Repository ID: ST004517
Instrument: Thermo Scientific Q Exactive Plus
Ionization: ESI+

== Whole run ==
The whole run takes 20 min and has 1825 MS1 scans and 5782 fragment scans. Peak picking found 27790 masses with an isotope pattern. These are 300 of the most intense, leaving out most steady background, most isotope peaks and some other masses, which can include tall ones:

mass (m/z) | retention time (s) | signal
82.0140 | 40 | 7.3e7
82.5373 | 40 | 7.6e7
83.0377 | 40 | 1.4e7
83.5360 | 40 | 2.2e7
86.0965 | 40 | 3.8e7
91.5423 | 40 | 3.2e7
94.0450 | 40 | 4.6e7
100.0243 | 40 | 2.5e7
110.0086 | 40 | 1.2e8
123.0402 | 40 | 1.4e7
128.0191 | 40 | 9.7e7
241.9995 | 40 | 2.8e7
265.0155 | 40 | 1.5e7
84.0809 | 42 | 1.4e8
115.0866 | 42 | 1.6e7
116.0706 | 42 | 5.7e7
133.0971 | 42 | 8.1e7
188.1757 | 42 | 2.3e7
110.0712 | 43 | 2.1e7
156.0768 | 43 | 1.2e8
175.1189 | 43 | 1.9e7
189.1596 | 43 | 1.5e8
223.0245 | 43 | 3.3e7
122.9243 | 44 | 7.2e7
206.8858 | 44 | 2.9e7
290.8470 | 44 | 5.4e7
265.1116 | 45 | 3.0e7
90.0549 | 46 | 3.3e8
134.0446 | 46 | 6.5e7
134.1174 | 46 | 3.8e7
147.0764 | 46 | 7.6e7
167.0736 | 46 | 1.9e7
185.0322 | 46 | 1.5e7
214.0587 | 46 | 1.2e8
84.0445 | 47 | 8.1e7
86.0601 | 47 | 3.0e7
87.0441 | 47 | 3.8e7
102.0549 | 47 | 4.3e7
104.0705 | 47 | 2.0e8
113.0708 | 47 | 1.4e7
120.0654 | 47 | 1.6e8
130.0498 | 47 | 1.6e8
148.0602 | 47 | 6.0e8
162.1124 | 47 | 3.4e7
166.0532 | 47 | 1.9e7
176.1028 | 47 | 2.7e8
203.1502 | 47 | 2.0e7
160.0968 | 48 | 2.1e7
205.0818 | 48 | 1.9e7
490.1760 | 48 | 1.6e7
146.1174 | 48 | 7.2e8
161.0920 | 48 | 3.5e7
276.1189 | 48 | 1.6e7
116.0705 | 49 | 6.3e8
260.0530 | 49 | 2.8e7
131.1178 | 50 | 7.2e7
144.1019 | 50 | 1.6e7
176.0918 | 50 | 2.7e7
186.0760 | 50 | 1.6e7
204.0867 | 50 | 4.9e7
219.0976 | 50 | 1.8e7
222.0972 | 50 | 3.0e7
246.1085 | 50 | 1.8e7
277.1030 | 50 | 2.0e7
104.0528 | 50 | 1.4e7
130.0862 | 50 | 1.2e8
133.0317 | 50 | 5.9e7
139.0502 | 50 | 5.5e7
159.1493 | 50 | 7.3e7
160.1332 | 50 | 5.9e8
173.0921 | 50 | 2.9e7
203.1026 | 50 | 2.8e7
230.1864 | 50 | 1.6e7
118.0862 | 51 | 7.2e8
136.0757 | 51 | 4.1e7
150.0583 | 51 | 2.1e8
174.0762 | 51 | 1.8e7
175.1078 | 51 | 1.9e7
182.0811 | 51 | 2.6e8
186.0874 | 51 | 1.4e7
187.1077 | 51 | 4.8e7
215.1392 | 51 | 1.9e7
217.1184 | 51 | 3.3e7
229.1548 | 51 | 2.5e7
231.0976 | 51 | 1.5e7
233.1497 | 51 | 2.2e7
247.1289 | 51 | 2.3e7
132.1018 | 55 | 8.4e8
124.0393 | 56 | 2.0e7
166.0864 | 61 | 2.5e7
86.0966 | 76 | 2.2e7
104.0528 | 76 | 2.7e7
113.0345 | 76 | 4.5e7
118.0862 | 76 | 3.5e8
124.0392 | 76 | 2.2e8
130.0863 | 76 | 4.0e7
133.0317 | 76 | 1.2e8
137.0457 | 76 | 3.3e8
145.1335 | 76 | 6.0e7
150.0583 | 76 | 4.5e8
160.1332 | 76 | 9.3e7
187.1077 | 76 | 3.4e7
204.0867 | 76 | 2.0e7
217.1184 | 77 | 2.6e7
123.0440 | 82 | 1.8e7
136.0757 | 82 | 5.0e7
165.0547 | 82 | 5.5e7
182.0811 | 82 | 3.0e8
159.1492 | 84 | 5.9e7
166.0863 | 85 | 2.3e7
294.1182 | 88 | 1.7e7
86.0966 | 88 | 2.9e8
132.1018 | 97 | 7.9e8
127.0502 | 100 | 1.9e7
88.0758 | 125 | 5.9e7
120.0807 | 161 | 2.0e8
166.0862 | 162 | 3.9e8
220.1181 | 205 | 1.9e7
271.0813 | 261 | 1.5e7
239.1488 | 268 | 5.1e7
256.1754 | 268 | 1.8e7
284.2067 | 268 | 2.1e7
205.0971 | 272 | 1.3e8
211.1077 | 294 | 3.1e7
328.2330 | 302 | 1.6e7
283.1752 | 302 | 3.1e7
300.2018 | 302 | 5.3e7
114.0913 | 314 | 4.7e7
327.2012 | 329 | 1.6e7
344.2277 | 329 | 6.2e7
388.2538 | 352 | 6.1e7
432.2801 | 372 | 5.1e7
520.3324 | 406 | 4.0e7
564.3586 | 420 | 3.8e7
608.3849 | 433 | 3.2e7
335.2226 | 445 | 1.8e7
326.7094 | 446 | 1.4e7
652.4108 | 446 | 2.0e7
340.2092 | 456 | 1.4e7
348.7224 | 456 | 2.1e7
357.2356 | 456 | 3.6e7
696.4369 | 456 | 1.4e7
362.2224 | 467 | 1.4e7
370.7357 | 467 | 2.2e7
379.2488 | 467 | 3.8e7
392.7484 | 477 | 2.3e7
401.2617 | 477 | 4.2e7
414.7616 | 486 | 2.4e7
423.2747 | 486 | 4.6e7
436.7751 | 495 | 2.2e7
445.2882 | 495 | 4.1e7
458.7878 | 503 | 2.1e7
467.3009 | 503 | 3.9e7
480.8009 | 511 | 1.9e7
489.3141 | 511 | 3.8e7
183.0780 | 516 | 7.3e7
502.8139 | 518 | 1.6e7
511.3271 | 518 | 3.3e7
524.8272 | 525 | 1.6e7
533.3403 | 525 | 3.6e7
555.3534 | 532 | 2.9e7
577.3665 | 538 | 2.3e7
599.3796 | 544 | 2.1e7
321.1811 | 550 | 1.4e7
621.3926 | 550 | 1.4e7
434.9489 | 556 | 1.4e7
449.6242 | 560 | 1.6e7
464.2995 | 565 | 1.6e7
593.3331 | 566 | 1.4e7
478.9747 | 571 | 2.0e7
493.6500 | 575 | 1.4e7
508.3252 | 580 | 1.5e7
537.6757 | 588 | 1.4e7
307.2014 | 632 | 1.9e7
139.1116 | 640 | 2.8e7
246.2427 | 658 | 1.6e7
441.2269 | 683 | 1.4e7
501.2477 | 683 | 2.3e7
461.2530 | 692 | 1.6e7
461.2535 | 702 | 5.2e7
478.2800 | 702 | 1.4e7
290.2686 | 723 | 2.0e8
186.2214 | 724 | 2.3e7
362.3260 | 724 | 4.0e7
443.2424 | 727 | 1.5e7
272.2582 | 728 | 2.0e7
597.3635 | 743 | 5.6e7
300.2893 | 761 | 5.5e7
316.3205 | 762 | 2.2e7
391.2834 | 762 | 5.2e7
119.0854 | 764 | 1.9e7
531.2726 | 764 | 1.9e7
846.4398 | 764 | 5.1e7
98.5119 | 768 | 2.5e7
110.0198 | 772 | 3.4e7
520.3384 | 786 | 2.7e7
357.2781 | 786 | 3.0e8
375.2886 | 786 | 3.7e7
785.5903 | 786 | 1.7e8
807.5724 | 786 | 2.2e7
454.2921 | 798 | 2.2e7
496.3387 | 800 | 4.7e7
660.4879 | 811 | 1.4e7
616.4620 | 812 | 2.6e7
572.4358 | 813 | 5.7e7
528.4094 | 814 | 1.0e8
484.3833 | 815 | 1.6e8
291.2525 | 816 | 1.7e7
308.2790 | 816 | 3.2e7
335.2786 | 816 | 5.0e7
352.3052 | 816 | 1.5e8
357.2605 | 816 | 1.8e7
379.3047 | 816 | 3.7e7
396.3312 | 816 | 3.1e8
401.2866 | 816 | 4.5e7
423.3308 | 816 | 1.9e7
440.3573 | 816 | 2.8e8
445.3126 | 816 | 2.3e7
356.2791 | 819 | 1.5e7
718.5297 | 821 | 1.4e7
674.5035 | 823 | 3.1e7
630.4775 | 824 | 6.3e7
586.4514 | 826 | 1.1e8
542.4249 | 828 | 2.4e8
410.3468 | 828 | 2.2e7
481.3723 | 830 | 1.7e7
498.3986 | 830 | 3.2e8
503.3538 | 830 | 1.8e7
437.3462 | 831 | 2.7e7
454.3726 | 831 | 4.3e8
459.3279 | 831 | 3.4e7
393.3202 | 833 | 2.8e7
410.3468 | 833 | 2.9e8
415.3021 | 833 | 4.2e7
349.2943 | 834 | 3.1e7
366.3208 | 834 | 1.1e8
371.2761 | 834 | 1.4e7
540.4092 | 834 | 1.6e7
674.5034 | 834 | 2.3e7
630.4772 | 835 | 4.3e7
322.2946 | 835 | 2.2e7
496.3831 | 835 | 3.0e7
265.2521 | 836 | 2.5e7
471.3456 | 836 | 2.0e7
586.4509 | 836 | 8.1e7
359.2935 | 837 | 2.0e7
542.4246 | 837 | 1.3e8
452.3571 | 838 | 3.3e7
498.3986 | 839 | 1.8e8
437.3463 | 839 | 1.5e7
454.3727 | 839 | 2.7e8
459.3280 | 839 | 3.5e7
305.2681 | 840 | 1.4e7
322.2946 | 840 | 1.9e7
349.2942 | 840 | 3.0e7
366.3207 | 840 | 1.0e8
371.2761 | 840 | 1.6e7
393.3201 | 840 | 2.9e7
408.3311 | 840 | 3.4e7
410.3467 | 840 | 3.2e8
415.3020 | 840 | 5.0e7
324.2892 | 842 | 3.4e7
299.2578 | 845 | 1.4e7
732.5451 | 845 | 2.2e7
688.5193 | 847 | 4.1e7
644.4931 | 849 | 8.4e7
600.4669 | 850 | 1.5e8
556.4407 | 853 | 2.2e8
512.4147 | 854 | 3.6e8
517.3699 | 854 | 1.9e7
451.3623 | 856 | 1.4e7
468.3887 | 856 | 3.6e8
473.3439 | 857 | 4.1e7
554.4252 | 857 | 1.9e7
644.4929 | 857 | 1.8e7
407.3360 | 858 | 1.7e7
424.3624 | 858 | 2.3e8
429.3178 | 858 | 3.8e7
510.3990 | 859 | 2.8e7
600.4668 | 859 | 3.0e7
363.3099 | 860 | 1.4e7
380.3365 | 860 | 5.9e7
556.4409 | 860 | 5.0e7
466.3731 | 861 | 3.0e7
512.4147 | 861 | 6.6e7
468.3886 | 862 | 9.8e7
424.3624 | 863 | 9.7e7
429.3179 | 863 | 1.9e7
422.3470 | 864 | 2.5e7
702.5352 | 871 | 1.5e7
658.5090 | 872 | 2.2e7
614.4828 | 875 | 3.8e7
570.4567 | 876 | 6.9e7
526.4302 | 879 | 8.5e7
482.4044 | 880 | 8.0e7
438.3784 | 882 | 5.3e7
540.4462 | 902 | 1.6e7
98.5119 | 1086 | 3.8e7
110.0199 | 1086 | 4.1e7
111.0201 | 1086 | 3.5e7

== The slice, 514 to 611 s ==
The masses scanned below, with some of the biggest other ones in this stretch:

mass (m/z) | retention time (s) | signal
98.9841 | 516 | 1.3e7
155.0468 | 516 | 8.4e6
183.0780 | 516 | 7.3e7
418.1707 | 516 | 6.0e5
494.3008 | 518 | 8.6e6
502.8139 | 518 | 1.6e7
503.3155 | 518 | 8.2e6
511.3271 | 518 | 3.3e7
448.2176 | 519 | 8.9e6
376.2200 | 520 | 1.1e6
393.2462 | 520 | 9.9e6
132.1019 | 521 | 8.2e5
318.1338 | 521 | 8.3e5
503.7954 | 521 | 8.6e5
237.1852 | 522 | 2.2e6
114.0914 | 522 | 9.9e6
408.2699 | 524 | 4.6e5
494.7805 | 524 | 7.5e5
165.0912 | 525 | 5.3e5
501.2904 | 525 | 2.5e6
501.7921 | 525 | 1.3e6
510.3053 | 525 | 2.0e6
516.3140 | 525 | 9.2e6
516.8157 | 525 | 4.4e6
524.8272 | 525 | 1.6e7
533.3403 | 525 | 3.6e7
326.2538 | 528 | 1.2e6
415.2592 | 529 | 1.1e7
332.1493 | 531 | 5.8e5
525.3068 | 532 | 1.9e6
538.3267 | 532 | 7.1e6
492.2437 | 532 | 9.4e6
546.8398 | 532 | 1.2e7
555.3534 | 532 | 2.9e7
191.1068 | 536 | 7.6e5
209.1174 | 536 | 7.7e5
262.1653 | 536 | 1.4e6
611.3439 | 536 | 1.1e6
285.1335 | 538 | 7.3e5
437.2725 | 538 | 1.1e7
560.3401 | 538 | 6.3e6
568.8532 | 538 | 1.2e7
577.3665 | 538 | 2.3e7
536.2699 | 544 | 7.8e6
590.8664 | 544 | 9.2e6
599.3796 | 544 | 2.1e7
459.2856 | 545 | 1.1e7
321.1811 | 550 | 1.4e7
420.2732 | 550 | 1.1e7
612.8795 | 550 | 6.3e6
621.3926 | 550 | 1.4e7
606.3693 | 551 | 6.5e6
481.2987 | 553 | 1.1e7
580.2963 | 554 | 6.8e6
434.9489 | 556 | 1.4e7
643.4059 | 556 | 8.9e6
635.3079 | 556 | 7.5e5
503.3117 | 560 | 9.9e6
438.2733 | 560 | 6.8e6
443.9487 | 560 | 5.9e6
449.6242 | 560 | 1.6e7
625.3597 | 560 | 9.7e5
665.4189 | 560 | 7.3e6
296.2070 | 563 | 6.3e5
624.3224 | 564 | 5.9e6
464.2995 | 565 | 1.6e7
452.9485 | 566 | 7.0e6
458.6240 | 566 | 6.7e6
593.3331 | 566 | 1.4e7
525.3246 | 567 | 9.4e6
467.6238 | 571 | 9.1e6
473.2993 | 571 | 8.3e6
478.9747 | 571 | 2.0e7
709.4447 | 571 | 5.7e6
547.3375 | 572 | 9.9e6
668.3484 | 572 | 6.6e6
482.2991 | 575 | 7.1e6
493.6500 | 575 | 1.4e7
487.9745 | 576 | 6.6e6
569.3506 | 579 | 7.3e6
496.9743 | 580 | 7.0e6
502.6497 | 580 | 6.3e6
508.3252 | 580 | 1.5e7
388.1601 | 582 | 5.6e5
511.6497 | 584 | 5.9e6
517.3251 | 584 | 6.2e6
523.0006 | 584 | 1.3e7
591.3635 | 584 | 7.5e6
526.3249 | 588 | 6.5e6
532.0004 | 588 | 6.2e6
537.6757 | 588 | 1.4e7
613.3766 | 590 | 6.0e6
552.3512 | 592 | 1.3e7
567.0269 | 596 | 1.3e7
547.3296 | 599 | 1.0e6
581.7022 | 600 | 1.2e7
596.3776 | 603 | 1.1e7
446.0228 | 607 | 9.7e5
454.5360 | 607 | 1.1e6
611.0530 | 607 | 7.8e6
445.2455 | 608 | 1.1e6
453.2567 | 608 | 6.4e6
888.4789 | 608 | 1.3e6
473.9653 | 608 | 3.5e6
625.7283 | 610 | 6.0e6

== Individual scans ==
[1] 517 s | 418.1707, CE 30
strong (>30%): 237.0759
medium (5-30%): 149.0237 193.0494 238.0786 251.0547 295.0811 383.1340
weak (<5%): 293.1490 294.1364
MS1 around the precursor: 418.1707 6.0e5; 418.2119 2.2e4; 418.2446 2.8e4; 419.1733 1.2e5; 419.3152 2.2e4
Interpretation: Likely formula C18H24O10 ([M+NH4]+, ion C18H28NO10+). Class: Benzene and substituted derivatives.
Fragment ions: 149.0237 C8H5O3+; 193.0494 C10H9O4+; 237.0759 C12H13O5+ loss of C6H15NO5; 383.1340 C18H23O9+ loss of H2O + NH3

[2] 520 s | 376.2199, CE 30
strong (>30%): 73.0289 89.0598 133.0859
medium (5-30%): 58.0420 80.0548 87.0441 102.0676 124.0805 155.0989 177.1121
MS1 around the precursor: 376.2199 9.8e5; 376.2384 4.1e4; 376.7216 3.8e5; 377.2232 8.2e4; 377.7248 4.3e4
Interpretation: Low-mass fragments fit 89.0598 C4H9O2+, 87.0441 C4H7O2+, 73.0289 C3H5O2+. Possible markers: 89.0598 (polyethylene glycol unit). Formula: undetermined. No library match.

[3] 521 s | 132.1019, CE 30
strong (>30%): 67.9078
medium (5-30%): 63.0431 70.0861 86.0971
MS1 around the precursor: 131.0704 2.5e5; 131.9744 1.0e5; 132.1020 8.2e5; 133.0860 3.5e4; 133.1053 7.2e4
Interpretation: Likely formula C6H13NO2 ([M+H]+, ion C6H14NO2+). Some main peaks are unassigned, so the spectrum may be mixed.

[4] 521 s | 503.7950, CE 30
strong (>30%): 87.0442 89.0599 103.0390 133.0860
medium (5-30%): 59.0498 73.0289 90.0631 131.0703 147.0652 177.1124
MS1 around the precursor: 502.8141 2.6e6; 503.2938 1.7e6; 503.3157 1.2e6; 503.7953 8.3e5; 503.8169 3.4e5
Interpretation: Low-mass fragments fit 131.0703 C6H11O3+, 103.0390 C4H7O3+, 89.0599 C4H9O2+, 87.0442 C4H7O2+, 73.0289 C3H5O2+, 59.0498 C3H7O+. Possible markers: 89.0599 (polyethylene glycol unit). Formula: undetermined. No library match. The spectrum may be mixed.

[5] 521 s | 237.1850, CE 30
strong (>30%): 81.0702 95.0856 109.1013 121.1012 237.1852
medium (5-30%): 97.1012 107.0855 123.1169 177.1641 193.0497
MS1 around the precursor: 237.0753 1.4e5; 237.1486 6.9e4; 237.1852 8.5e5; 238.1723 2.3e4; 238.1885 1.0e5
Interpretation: Likely formula C15H24O2 ([M+H]+, ion C15H25O2+).
Fragment ions: 81.0702 C6H9+ loss of C9H16O2; 95.0856 C7H11+ loss of C8H14O2; 97.1012 C7H13+ loss of C8H12O2; 107.0855 C8H11+ loss of C7H14O2; 109.1013 C8H13+ loss of C7H12O2; 121.1012 C9H13+ loss of C6H12O2; 123.1169 C9H15+ loss of C6H10O2; 177.1641 C13H21+ loss of C2H4O2; 237.1852 C15H25O2+ (precursor)

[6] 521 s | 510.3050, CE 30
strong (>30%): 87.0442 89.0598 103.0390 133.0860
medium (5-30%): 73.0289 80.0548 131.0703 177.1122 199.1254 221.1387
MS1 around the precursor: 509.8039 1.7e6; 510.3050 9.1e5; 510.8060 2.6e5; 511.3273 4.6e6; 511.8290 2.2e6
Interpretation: Low-mass fragments fit 131.0703 C6H11O3+, 103.0390 C4H7O3+, 89.0598 C4H9O2+, 87.0442 C4H7O2+, 73.0289 C3H5O2+. Possible markers: 89.0598 (polyethylene glycol unit). Formula candidates: C27H44NO8+ 0.37. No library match. The spectrum may be mixed.

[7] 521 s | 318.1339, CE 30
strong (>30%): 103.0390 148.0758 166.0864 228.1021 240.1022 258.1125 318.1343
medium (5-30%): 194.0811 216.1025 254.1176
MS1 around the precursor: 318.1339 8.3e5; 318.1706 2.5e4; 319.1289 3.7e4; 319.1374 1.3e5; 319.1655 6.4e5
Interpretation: Likely formula C17H19NO5 ([M+H]+, ion C17H20NO5+).
Fragment ions: 103.0390 C4H7O3+; 148.0758 C9H10NO+ loss of C8H10O4; 166.0864 C9H12NO2+ loss of C8H8O3; 194.0811 C10H12NO3+ loss of C7H8O2; 216.1025 C13H14NO2+ loss of C4H6O3; 228.1021 C14H14NO2+ loss of C3H6O3; 240.1022 C15H14NO2+ loss of C2H6O3; 254.1176 C16H16NO2+ loss of CH2O2 + H2O; 258.1125 C15H16NO3+ loss of C2H4O2; 318.1343 C17H20NO5+ (precursor)

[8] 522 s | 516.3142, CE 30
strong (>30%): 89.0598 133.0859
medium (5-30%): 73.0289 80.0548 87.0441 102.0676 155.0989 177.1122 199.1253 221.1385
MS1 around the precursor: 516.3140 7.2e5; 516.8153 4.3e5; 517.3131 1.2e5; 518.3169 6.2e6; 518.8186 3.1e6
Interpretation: Likely multiply charged ion. This ion alone may not settle the call.

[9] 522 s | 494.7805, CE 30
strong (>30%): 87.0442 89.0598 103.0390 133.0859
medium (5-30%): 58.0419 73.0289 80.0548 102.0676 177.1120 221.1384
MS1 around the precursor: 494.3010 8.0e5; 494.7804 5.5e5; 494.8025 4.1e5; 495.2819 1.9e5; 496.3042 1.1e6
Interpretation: Low-mass fragments fit 103.0390 C4H7O3+, 89.0598 C4H9O2+, 87.0442 C4H7O2+, 73.0289 C3H5O2+. Possible markers: 89.0598 (polyethylene glycol unit). Formula: undetermined. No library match. The spectrum may be mixed.

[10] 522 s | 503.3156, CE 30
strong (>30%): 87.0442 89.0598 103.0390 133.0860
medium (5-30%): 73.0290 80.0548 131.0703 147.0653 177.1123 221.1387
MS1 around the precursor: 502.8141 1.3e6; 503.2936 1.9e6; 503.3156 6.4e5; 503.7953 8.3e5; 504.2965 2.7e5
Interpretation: Low-mass fragments fit 147.0653 C6H11O4+, 131.0703 C6H11O3+, 103.0390 C4H7O3+, 89.0598 C4H9O2+, 87.0442 C4H7O2+, 73.0290 C3H5O2+. Possible markers: 89.0598 (polyethylene glycol unit). Formula: undetermined. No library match. The spectrum may be mixed.

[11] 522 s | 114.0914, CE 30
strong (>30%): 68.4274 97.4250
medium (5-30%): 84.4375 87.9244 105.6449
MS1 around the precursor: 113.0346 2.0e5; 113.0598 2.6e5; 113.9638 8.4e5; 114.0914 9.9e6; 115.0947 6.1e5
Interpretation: Tentative composition C6H12NO+. A better scan would help confirm this. Some main peaks are unassigned, so the spectrum may be mixed.

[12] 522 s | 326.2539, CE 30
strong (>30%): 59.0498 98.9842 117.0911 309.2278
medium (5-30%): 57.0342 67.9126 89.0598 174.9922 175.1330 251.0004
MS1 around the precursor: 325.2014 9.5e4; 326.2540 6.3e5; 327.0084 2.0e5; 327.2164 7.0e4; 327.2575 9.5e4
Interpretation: [M+NH4]+ of C15H32O6; a weak lead is PPG (5), CC(O)COC(C)COC(C)COC(C)COC(C)CO or something close to it. Class: Organooxygen compounds.
Ranked candidates for C15H32O6 [M+NH4]+: PPG (5), CC(O)COC(C)COC(C)COC(C)COC(C)CO (39%); OCCCOCCCOCCCOCCCOCCCO (22%); other (39%)
Fragment ions: 57.0342 C3H5O+; 59.0498 C3H7O+; 89.0598 C4H9O2+; 117.0911 C6H13O2+; 175.1330 C9H19O3+; 309.2278 C15H33O6+ loss of NH3

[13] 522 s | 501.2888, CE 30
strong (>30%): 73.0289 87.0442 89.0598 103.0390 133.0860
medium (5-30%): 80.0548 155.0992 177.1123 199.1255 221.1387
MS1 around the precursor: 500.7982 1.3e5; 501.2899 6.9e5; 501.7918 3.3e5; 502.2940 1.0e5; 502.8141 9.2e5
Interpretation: Low-mass fragments fit 103.0390 C4H7O3+, 89.0598 C4H9O2+, 87.0442 C4H7O2+, 73.0289 C3H5O2+. Possible markers: 89.0598 (polyethylene glycol unit). Formula: undetermined. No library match.

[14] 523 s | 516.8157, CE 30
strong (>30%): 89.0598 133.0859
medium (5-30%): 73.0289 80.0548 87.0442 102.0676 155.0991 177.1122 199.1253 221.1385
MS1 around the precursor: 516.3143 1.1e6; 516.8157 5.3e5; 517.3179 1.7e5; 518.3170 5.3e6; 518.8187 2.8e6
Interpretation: Low-mass fragments fit 89.0598 C4H9O2+, 87.0442 C4H7O2+, 73.0289 C3H5O2+. Possible markers: 89.0598 (polyethylene glycol unit). Formula: undetermined. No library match. The spectrum may be mixed.

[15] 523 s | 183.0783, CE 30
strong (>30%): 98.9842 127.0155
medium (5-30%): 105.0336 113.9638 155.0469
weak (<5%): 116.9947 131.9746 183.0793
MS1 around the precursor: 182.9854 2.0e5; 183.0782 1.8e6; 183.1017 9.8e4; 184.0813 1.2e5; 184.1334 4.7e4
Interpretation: Triethyl phosphate, CCOP(=O)(OCC)OCC; C6H15O4P, [M+H]+. No standard was run. A better scan would help confirm this.
Ranked candidates for C6H15O4P [M+H]+: Triethyl phosphate, CCOP(=O)(OCC)OCC (91%); other (9%)
Fragment ions: 98.9842 H4O4P+ loss of C6H12; 127.0155 C2H8O4P+ loss of C4H8; 155.0469 C4H12O4P+ loss of C2H4; 183.0793 C6H16O4P+ (precursor)

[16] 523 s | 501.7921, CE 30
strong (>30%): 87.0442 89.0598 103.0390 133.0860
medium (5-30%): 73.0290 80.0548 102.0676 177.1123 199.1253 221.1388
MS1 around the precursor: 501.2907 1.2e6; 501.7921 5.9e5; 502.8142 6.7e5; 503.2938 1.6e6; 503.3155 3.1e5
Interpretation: Low-mass fragments fit 103.0390 C4H7O3+, 89.0598 C4H9O2+, 87.0442 C4H7O2+, 73.0290 C3H5O2+. Possible markers: 89.0598 (polyethylene glycol unit). Formula: undetermined. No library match. The spectrum may be mixed.

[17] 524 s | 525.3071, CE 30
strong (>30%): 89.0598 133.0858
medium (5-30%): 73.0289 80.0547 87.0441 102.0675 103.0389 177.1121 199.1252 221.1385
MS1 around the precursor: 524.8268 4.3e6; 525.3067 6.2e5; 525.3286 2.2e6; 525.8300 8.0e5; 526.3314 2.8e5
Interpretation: Low-mass fragments fit 103.0389 C4H7O3+, 89.0598 C4H9O2+, 87.0441 C4H7O2+, 73.0289 C3H5O2+. Possible markers: 89.0598 (polyethylene glycol unit). Formula: undetermined. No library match. The spectrum may be mixed.

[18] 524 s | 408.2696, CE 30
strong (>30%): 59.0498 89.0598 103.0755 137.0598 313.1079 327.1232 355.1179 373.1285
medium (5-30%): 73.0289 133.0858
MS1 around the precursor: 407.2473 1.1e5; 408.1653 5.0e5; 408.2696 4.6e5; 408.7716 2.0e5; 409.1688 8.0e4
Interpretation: Low-mass fragments fit 103.0755 C5H11O2+, 89.0598 C4H9O2+, 73.0289 C3H5O2+, 59.0498 C3H7O+. Possible markers: 89.0598 (polyethylene glycol unit). Formula: undetermined. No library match. The spectrum may be mixed.

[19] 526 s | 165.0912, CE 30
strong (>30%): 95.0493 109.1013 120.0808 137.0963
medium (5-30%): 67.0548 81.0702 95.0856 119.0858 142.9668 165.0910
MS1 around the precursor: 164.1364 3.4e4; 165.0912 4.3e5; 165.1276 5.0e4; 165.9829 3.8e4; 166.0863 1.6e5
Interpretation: Precursor loses CO to 137.0963, CH2O2 to 119.0858. Low-mass fragments fit 137.0963 C9H13O+, 120.0808 C8H10N+, 119.0858 C9H11+, 109.1013 C8H13+, 95.0856 C7H11+, 95.0493 C6H7O+, 81.0702 C6H9+, 67.0548 C5H7+. Possible markers: 120.0808 (phenylalanine immonium). Formula: undetermined. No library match.

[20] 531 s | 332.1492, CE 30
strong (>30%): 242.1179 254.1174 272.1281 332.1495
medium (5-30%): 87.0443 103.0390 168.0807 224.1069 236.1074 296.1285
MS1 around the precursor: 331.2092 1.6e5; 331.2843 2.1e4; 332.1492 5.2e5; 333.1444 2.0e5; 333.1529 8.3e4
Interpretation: Likely formula C18H21NO5 ([M+H]+, ion C18H22NO5+).
Fragment ions: 87.0443 C4H7O2+; 103.0390 C4H7O3+; 168.0807 C12H10N+ loss of C6H12O5; 224.1069 C15H14NO+ loss of C3H8O4; 236.1074 C16H14NO+; 242.1179 C15H16NO2+ loss of C3H6O3; 254.1174 C16H16NO2+ loss of C2H6O3; 272.1281 C16H18NO3+ loss of C2H4O2; 296.1285 C18H18NO3+ loss of 2 H2O; 332.1495 C18H22NO5+ (precursor)

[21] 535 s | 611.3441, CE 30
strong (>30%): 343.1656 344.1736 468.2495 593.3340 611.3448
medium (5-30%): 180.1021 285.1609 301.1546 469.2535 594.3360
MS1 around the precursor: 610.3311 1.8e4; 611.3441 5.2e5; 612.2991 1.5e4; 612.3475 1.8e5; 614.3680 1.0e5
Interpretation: Likely formula C33H46N4O7 ([M+H]+, ion C33H47N4O7+). Class: Tetrapyrroles and derivatives.
Fragment ions: 180.1021 C10H14NO2+; 285.1609 C17H21N2O2+; 301.1546 C17H21N2O3+; 343.1656 C19H23N2O4+; 344.1736 C19H24N2O4+•; 468.2495 C26H34N3O5+ loss of C7H13NO2; 593.3340 C33H45N4O6+ loss of H2O; 611.3448 C33H47N4O7+ (precursor)

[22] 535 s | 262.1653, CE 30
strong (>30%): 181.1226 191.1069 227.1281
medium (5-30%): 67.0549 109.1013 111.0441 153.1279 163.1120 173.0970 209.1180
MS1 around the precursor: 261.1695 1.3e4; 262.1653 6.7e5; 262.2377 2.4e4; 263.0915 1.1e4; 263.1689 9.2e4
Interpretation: Likely formula C12H20O5 ([M+NH4]+, ion C12H24NO5+).
Fragment ions: 67.0549 C5H7+ loss of C7H17NO5; 109.1013 C8H13+ loss of C4H11NO5; 111.0441 C6H7O2+; 153.1279 C10H17O+ loss of C2H7NO4; 163.1120 C11H15O+; 173.0970 C12H13O+; 181.1226 C11H17O2+; 191.1069 C12H15O2+; 209.1180 C12H17O3+ loss of 2 H2O + NH3; 227.1281 C12H19O4+ loss of H2O + NH3

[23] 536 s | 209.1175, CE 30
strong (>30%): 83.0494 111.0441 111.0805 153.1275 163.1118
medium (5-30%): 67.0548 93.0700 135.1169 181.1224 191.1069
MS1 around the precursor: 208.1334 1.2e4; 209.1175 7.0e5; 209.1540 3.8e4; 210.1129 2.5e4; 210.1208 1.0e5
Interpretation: Elutes with scan 22, and the two masses fit one molecule, C12H20O5, as [M+NH4]+ there and [M+H-2H2O]+ here. So this ion is probably C12H17O3+.
Fragment ions: 67.0548 C5H7+ loss of C7H10O3; 83.0494 C5H7O+ loss of C7H10O2; 93.0700 C7H9+ loss of C5H8O3; 111.0441 C6H7O2+ loss of C6H10O; 111.0805 C7H11O+ loss of C5H6O2; 135.1169 C10H15+ loss of C2H2O3; 153.1275 C10H17O+ loss of C2O2; 163.1118 C11H15O+ loss of CH2O2; 181.1224 C11H17O2+ loss of CO; 191.1069 C12H15O2+ loss of H2O

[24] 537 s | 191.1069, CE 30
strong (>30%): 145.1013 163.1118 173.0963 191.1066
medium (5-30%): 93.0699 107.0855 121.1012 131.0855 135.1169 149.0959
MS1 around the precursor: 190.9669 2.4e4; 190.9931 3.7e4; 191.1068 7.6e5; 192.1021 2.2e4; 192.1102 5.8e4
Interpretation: Elutes with scan 22, whose fragments include this mass, so it may be a piece broken off in the ion source. Going by this scan only: Composition C12H15O2+; not identified further.
Fragment ions: 93.0699 C7H9+ loss of C5H6O2; 107.0855 C8H11+ loss of C4H4O2; 121.1012 C9H13+ loss of C3H2O2; 131.0855 C10H11+ loss of C2H4O2; 135.1169 C10H15+ loss of C2O2; 145.1013 C11H13+ loss of CH2O2; 149.0959 C10H13O+ loss of C2H2O; 163.1118 C11H15O+ loss of CO; 173.0963 C12H13O+ loss of H2O; 191.1066 C12H15O2+ (precursor)

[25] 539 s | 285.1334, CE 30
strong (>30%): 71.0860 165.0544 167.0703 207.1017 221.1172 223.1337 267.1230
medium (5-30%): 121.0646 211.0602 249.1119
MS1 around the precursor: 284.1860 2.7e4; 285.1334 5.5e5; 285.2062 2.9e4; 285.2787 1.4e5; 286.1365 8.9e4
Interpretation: Likely formula C14H20O6 ([M+H]+, ion C14H21O6+).
Ranked candidates for C14H20O6 [M+H]+: Cc1c(CCCC(C)O)oc(CCC(=O)O)c1C(=O)O (11%); Rhytismatone A, CCCCCCCC(O)=C1C(=O)CC(C(=O)O)OC1=O (3%); CCCCC(O)c1oc(CCC(=O)O)c(C(=O)O)c1C (in silico) (3%); other (83%)
Fragment ions: 71.0860 C5H11+; 121.0646 C8H9O+ loss of C6H12O5; 165.0544 C9H9O3+ loss of C5H12O3; 167.0703 C9H11O3+ loss of C5H10O3; 207.1017 C12H15O3+ loss of C2H6O3; 211.0602 C10H11O5+ loss of C4H10O; 221.1172 C13H17O3+ loss of CH2O2 + H2O; 223.1337 C13H19O3+ loss of CH2O3; 249.1119 C14H17O4+ loss of 2 H2O; 267.1230 C14H19O5+ loss of H2O

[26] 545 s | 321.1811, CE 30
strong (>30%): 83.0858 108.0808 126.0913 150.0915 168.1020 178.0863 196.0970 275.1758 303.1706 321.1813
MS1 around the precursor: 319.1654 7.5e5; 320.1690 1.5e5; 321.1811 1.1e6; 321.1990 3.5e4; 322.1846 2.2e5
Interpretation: Likely formula C17H24N2O4 ([M+H]+, ion C17H25N2O4+).
Fragment ions: 83.0858 C6H11+; 108.0808 C7H10N+; 126.0913 C7H12NO+ loss of C10H13NO3; 150.0915 C9H12NO+ loss of C8H13NO3; 168.1020 C9H14NO2+ loss of C8H11NO2; 178.0863 C10H12NO2+ loss of C7H13NO2; 196.0970 C10H14NO3+ loss of C7H11NO; 275.1758 C16H23N2O2+ loss of CH2O2; 303.1706 C17H23N2O3+ loss of H2O; 321.1813 C17H25N2O4+ (precursor)

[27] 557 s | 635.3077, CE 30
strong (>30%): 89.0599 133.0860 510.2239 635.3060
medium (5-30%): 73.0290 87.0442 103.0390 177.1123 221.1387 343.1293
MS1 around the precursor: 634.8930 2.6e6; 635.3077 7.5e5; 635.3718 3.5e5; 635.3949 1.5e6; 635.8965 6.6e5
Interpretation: Low-mass fragments fit 103.0390 C4H7O3+, 89.0599 C4H9O2+, 87.0442 C4H7O2+, 73.0290 C3H5O2+. Possible markers: 89.0599 (polyethylene glycol unit). Formula: undetermined. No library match. The spectrum may be mixed.

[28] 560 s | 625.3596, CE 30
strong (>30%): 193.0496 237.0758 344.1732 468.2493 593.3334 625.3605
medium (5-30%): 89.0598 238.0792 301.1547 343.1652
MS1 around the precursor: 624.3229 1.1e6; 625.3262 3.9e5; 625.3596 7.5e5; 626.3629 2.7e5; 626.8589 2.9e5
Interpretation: Tentative composition C28H58NaO11S+. The call may need more than this one scan.

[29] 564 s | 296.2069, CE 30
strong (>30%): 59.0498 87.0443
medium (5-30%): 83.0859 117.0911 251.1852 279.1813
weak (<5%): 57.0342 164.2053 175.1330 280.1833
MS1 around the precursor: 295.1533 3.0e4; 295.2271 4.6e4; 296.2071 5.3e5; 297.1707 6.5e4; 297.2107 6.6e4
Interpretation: Likely formula C13H26O6 ([M+NH4]+, ion C13H30NO6+).
Ranked candidates for C13H26O6 [M+NH4]+: CC(O)COC(C)COC(C)COC(C)COC=O (in silico) (9%); O=COCCCOCCCOCCCOCCCO (in silico) (3%); CC(COC(C)COC(C)COC(C)CO)OC=O (in silico) (3%); other (85%)
Fragment ions: 57.0342 C3H5O+; 59.0498 C3H7O+; 83.0859 C6H11+; 87.0443 C4H7O2+; 117.0911 C6H13O2+ loss of C7H17NO4; 251.1852 C12H27O5+ loss of CH3NO; 279.1813 C13H27O6+ loss of NH3

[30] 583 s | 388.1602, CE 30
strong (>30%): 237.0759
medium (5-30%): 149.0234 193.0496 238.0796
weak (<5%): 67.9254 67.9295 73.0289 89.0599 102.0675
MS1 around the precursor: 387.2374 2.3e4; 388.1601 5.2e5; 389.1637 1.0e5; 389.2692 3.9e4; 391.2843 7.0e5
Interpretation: Likely formula C17H22O9 ([M+NH4]+, ion C17H26NO9+). Class: Benzene and substituted derivatives.
Fragment ions: 73.0289 C3H5O2+; 89.0599 C4H9O2+; 149.0234 C8H5O3+; 193.0496 C10H9O4+ loss of C7H17NO5; 237.0759 C12H13O5+ loss of C5H13NO4

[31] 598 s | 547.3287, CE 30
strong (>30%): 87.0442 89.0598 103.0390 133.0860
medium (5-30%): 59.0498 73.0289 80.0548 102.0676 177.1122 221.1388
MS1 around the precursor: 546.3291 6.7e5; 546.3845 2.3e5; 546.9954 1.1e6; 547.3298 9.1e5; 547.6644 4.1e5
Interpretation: Likely dodecaethylene glycol, OCCOCCOCCOCCOCCOCCOCCOCCOCCOCCOCCOCCO or a close isomer (C24H50O13, [M+H]+). The spectrum may be mixed.
Ranked candidates for C24H50O13 [M+H]+: dodecaethylene glycol, OCCOCCOCCOCCOCCOCCOCCOCCOCCOCCOCCOCCO (42%); other (58%)
Fragment ions: 59.0498 C3H7O+; 73.0289 C3H5O2+; 87.0442 C4H7O2+; 89.0598 C4H9O2+; 103.0390 C4H7O3+; 177.1122 C8H17O4+; 221.1388 C10H21O5+

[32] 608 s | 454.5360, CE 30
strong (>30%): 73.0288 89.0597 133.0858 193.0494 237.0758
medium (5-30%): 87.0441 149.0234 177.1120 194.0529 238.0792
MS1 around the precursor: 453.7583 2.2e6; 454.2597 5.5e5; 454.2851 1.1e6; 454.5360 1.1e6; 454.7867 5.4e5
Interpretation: Low-mass fragments fit 89.0597 C4H9O2+, 87.0441 C4H7O2+, 73.0288 C3H5O2+. Possible markers: 89.0597 (polyethylene glycol unit). Formula: undetermined. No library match. The spectrum may be mixed.

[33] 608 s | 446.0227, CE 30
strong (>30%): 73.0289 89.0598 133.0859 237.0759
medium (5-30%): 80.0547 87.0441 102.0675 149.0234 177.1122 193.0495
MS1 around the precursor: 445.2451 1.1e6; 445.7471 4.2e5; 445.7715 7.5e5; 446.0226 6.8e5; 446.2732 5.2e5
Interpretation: Low-mass fragments fit 89.0598 C4H9O2+, 87.0441 C4H7O2+, 73.0289 C3H5O2+. Possible markers: 89.0598 (polyethylene glycol unit). Formula: undetermined. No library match. The spectrum may be mixed.

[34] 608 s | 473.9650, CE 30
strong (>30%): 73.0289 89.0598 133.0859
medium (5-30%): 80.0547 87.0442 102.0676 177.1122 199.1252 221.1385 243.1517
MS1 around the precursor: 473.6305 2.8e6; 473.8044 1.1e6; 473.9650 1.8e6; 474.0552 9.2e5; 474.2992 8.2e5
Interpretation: Low-mass fragments fit 89.0598 C4H9O2+, 87.0442 C4H7O2+, 73.0289 C3H5O2+. Possible markers: 89.0598 (polyethylene glycol unit). Formula: undetermined. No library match. The spectrum may be mixed.

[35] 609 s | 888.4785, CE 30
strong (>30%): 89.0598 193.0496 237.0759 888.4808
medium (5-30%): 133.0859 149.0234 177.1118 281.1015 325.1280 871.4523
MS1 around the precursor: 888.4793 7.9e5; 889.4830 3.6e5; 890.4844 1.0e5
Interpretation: Tentative composition C40H74NO20+.
Fragment ions: 89.0598 C4H9O2+; 149.0234 C8H5O3+; 177.1118 C8H17O4+; 193.0496 C10H9O4+; 237.0759 C12H13O5+; 281.1015 C14H17O6+; 325.1280 C16H21O7+; 871.4523 C40H71O20+ loss of NH3; 888.4808 C40H74NO20+ (precursor)

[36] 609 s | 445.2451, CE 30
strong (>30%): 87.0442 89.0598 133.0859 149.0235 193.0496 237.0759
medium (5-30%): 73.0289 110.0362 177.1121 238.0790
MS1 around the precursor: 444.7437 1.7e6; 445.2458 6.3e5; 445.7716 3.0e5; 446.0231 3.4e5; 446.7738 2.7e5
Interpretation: Low-mass fragments fit 89.0598 C4H9O2+, 87.0442 C4H7O2+, 73.0289 C3H5O2+. Possible markers: 89.0598 (polyethylene glycol unit). Formula candidates: C22H37O9+ 0.09. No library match. The spectrum may be mixed.

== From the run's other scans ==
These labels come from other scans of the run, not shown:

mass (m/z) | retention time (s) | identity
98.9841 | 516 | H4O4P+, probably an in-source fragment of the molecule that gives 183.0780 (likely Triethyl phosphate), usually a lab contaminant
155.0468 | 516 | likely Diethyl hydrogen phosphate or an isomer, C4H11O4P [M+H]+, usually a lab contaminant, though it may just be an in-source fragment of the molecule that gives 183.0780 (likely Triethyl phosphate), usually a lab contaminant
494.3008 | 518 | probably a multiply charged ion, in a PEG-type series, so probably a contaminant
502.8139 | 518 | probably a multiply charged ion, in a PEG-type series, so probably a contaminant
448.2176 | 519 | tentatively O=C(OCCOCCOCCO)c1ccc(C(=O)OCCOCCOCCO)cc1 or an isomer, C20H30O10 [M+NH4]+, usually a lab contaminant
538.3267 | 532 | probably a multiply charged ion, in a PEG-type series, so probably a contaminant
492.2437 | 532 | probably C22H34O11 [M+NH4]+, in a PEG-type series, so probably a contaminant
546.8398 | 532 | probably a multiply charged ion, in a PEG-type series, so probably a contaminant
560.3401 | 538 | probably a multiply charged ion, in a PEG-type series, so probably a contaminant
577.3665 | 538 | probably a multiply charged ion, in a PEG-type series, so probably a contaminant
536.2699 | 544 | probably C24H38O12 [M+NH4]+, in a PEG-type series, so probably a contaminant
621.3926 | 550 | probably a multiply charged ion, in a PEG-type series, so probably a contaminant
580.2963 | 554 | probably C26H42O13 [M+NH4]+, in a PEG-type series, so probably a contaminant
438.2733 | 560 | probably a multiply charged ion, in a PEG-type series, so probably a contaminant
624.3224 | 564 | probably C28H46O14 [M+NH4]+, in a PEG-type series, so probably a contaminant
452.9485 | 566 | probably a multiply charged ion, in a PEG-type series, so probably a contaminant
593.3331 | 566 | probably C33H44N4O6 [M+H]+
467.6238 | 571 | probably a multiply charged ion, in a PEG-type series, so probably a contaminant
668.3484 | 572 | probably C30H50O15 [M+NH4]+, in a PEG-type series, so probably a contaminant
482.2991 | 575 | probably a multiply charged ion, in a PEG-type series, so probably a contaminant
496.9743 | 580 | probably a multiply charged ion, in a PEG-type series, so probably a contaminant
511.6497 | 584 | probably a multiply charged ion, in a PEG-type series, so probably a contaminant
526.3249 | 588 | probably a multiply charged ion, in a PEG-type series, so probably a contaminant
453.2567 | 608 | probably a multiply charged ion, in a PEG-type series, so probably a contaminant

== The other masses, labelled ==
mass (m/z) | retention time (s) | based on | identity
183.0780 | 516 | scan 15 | likely Triethyl phosphate, C6H15O4P [M+H]+, usually a lab contaminant
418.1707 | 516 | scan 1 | probably C18H24O10 [M+NH4]+
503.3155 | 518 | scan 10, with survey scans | probably an isotope peak of 502.8139
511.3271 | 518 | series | probably an ethoxylated polymer, in a series with steps of C2H4O
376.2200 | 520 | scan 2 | no label
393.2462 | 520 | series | probably an ethoxylated polymer, in a series with steps of C2H4O
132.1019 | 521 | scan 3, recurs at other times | probably C6H13NO2 [M+H]+ (the spectrum may be mixed) (perhaps background, or a peak's tail)
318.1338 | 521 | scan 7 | probably C17H19NO5 [M+H]+
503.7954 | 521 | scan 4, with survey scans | probably an isotope peak of 503.2938
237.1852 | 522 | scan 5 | probably C15H24O2 [M+H]+
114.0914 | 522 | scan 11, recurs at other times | tentatively C6H12NO+ (the spectrum may be mixed) (perhaps background, or a peak's tail)
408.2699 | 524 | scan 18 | no label
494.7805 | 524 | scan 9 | no label
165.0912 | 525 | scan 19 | no label
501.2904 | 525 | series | probably an ethoxylated polymer, in a series with steps of C2H4O
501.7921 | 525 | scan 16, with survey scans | probably an isotope peak of 501.2904
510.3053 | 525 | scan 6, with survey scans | probably an isotope peak of 509.8039
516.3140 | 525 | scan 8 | probably a multiply charged ion, in a PEG-type series, so probably a contaminant
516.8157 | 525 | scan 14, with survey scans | probably an isotope peak of 516.3140
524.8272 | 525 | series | probably an ethoxylated polymer, in a series with steps of C2H4O
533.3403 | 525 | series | probably an ethoxylated polymer, in a series with steps of C2H4O
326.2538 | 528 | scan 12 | tentatively PPG (5) or an isomer, C15H32O6 [M+NH4]+, usually a lab contaminant
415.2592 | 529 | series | probably an ethoxylated polymer, in a series with steps of C2H4O
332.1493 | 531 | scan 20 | probably C18H21NO5 [M+H]+
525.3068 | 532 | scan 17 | no label
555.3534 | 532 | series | probably an ethoxylated polymer, in a series with steps of C2H4O
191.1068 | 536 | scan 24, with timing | C12H15O2+, probably an in-source fragment of the molecule that gives 262.1653 (C12H20O5)
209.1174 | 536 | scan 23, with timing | probably [M+H-2H2O]+ of the molecule that gives 262.1653 (C12H20O5)
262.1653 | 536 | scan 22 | probably C12H20O5 [M+NH4]+
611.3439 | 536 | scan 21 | probably C33H46N4O7 [M+H]+
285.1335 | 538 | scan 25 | probably C14H20O6 [M+H]+
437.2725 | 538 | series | probably an ethoxylated polymer, in a series with steps of C2H4O
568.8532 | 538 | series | probably an ethoxylated polymer, in a series with steps of C2H4O
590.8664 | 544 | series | probably an ethoxylated polymer, in a series with steps of C2H4O
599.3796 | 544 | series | probably an ethoxylated polymer, in a series with steps of C2H4O
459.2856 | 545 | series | probably an ethoxylated polymer, in a series with steps of C2H4O
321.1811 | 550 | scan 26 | probably C17H24N2O4 [M+H]+
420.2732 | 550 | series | probably an ethoxylated polymer, in a series with steps of C2H4O
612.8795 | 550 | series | probably an ethoxylated polymer, in a series with steps of C2H4O
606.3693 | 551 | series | probably an ethoxylated polymer, in a series with steps of C2H4O
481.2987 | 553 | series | probably an ethoxylated polymer, in a series with steps of C2H4O
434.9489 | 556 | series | probably an ethoxylated polymer, in a series with steps of C2H4O
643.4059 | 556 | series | probably an ethoxylated polymer, in a series with steps of C2H4O
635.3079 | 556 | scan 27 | no label
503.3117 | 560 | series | probably an ethoxylated polymer, in a series with steps of C2H4O
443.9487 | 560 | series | probably an ethoxylated polymer, in a series with steps of C2H4O
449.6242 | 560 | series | probably an ethoxylated polymer, in a series with steps of C2H4O
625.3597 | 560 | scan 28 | tentatively C28H58NaO11S+
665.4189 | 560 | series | probably an ethoxylated polymer, in a series with steps of C2H4O
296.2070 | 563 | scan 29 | probably C13H26O6 [M+NH4]+
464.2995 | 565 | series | probably an ethoxylated polymer, in a series with steps of C2H4O
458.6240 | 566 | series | probably an ethoxylated polymer, in a series with steps of C2H4O
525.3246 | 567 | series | probably an ethoxylated polymer, in a series with steps of C2H4O
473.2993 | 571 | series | probably an ethoxylated polymer, in a series with steps of C2H4O
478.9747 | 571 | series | probably an ethoxylated polymer, in a series with steps of C2H4O
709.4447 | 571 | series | probably an ethoxylated polymer, in a series with steps of C2H4O
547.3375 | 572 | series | probably an ethoxylated polymer, in a series with steps of C2H4O
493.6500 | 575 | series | probably an ethoxylated polymer, in a series with steps of C2H4O
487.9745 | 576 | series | probably an ethoxylated polymer, in a series with steps of C2H4O
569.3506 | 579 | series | probably an ethoxylated polymer, in a series with steps of C2H4O
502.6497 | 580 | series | probably an ethoxylated polymer, in a series with steps of C2H4O
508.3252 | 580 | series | probably an ethoxylated polymer, in a series with steps of C2H4O
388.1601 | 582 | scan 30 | probably C17H22O9 [M+NH4]+
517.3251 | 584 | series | probably an ethoxylated polymer, in a series with steps of C2H4O
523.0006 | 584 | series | probably an ethoxylated polymer, in a series with steps of C2H4O
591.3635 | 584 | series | probably an ethoxylated polymer, in a series with steps of C2H4O
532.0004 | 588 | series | probably an ethoxylated polymer, in a series with steps of C2H4O
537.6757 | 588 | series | probably an ethoxylated polymer, in a series with steps of C2H4O
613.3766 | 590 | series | probably an ethoxylated polymer, in a series with steps of C2H4O
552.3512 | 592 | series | probably an ethoxylated polymer, in a series with steps of C2H4O
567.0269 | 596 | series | probably an ethoxylated polymer, in a series with steps of C2H4O
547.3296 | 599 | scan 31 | likely dodecaethylene glycol or an isomer, C24H50O13 [M+H]+ (the spectrum may be mixed), usually a lab contaminant
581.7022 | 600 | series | probably an ethoxylated polymer, in a series with steps of C2H4O
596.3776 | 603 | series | probably an ethoxylated polymer, in a series with steps of C2H4O
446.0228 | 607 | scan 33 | no label
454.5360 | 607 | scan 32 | no label
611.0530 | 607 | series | probably an ethoxylated polymer, in a series with steps of C2H4O
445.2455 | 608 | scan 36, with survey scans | probably an isotope peak of 444.7434
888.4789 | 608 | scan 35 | tentatively C40H74NO20+
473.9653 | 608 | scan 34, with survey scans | probably an isotope peak of 473.6308
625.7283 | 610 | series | probably an ethoxylated polymer, in a series with steps of C2H4O

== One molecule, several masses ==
- At 516 s, 2 masses probably come from one molecule, likely Triethyl phosphate (C6H15O4P), usually a lab contaminant: 183.0780 [M+H]+ and 98.9841 fragment.
- At 536 s, 3 masses probably come from one molecule, C12H20O5: 262.1653 [M+NH4]+, 209.1174 [M+H-2H2O]+ and 191.1068 fragment.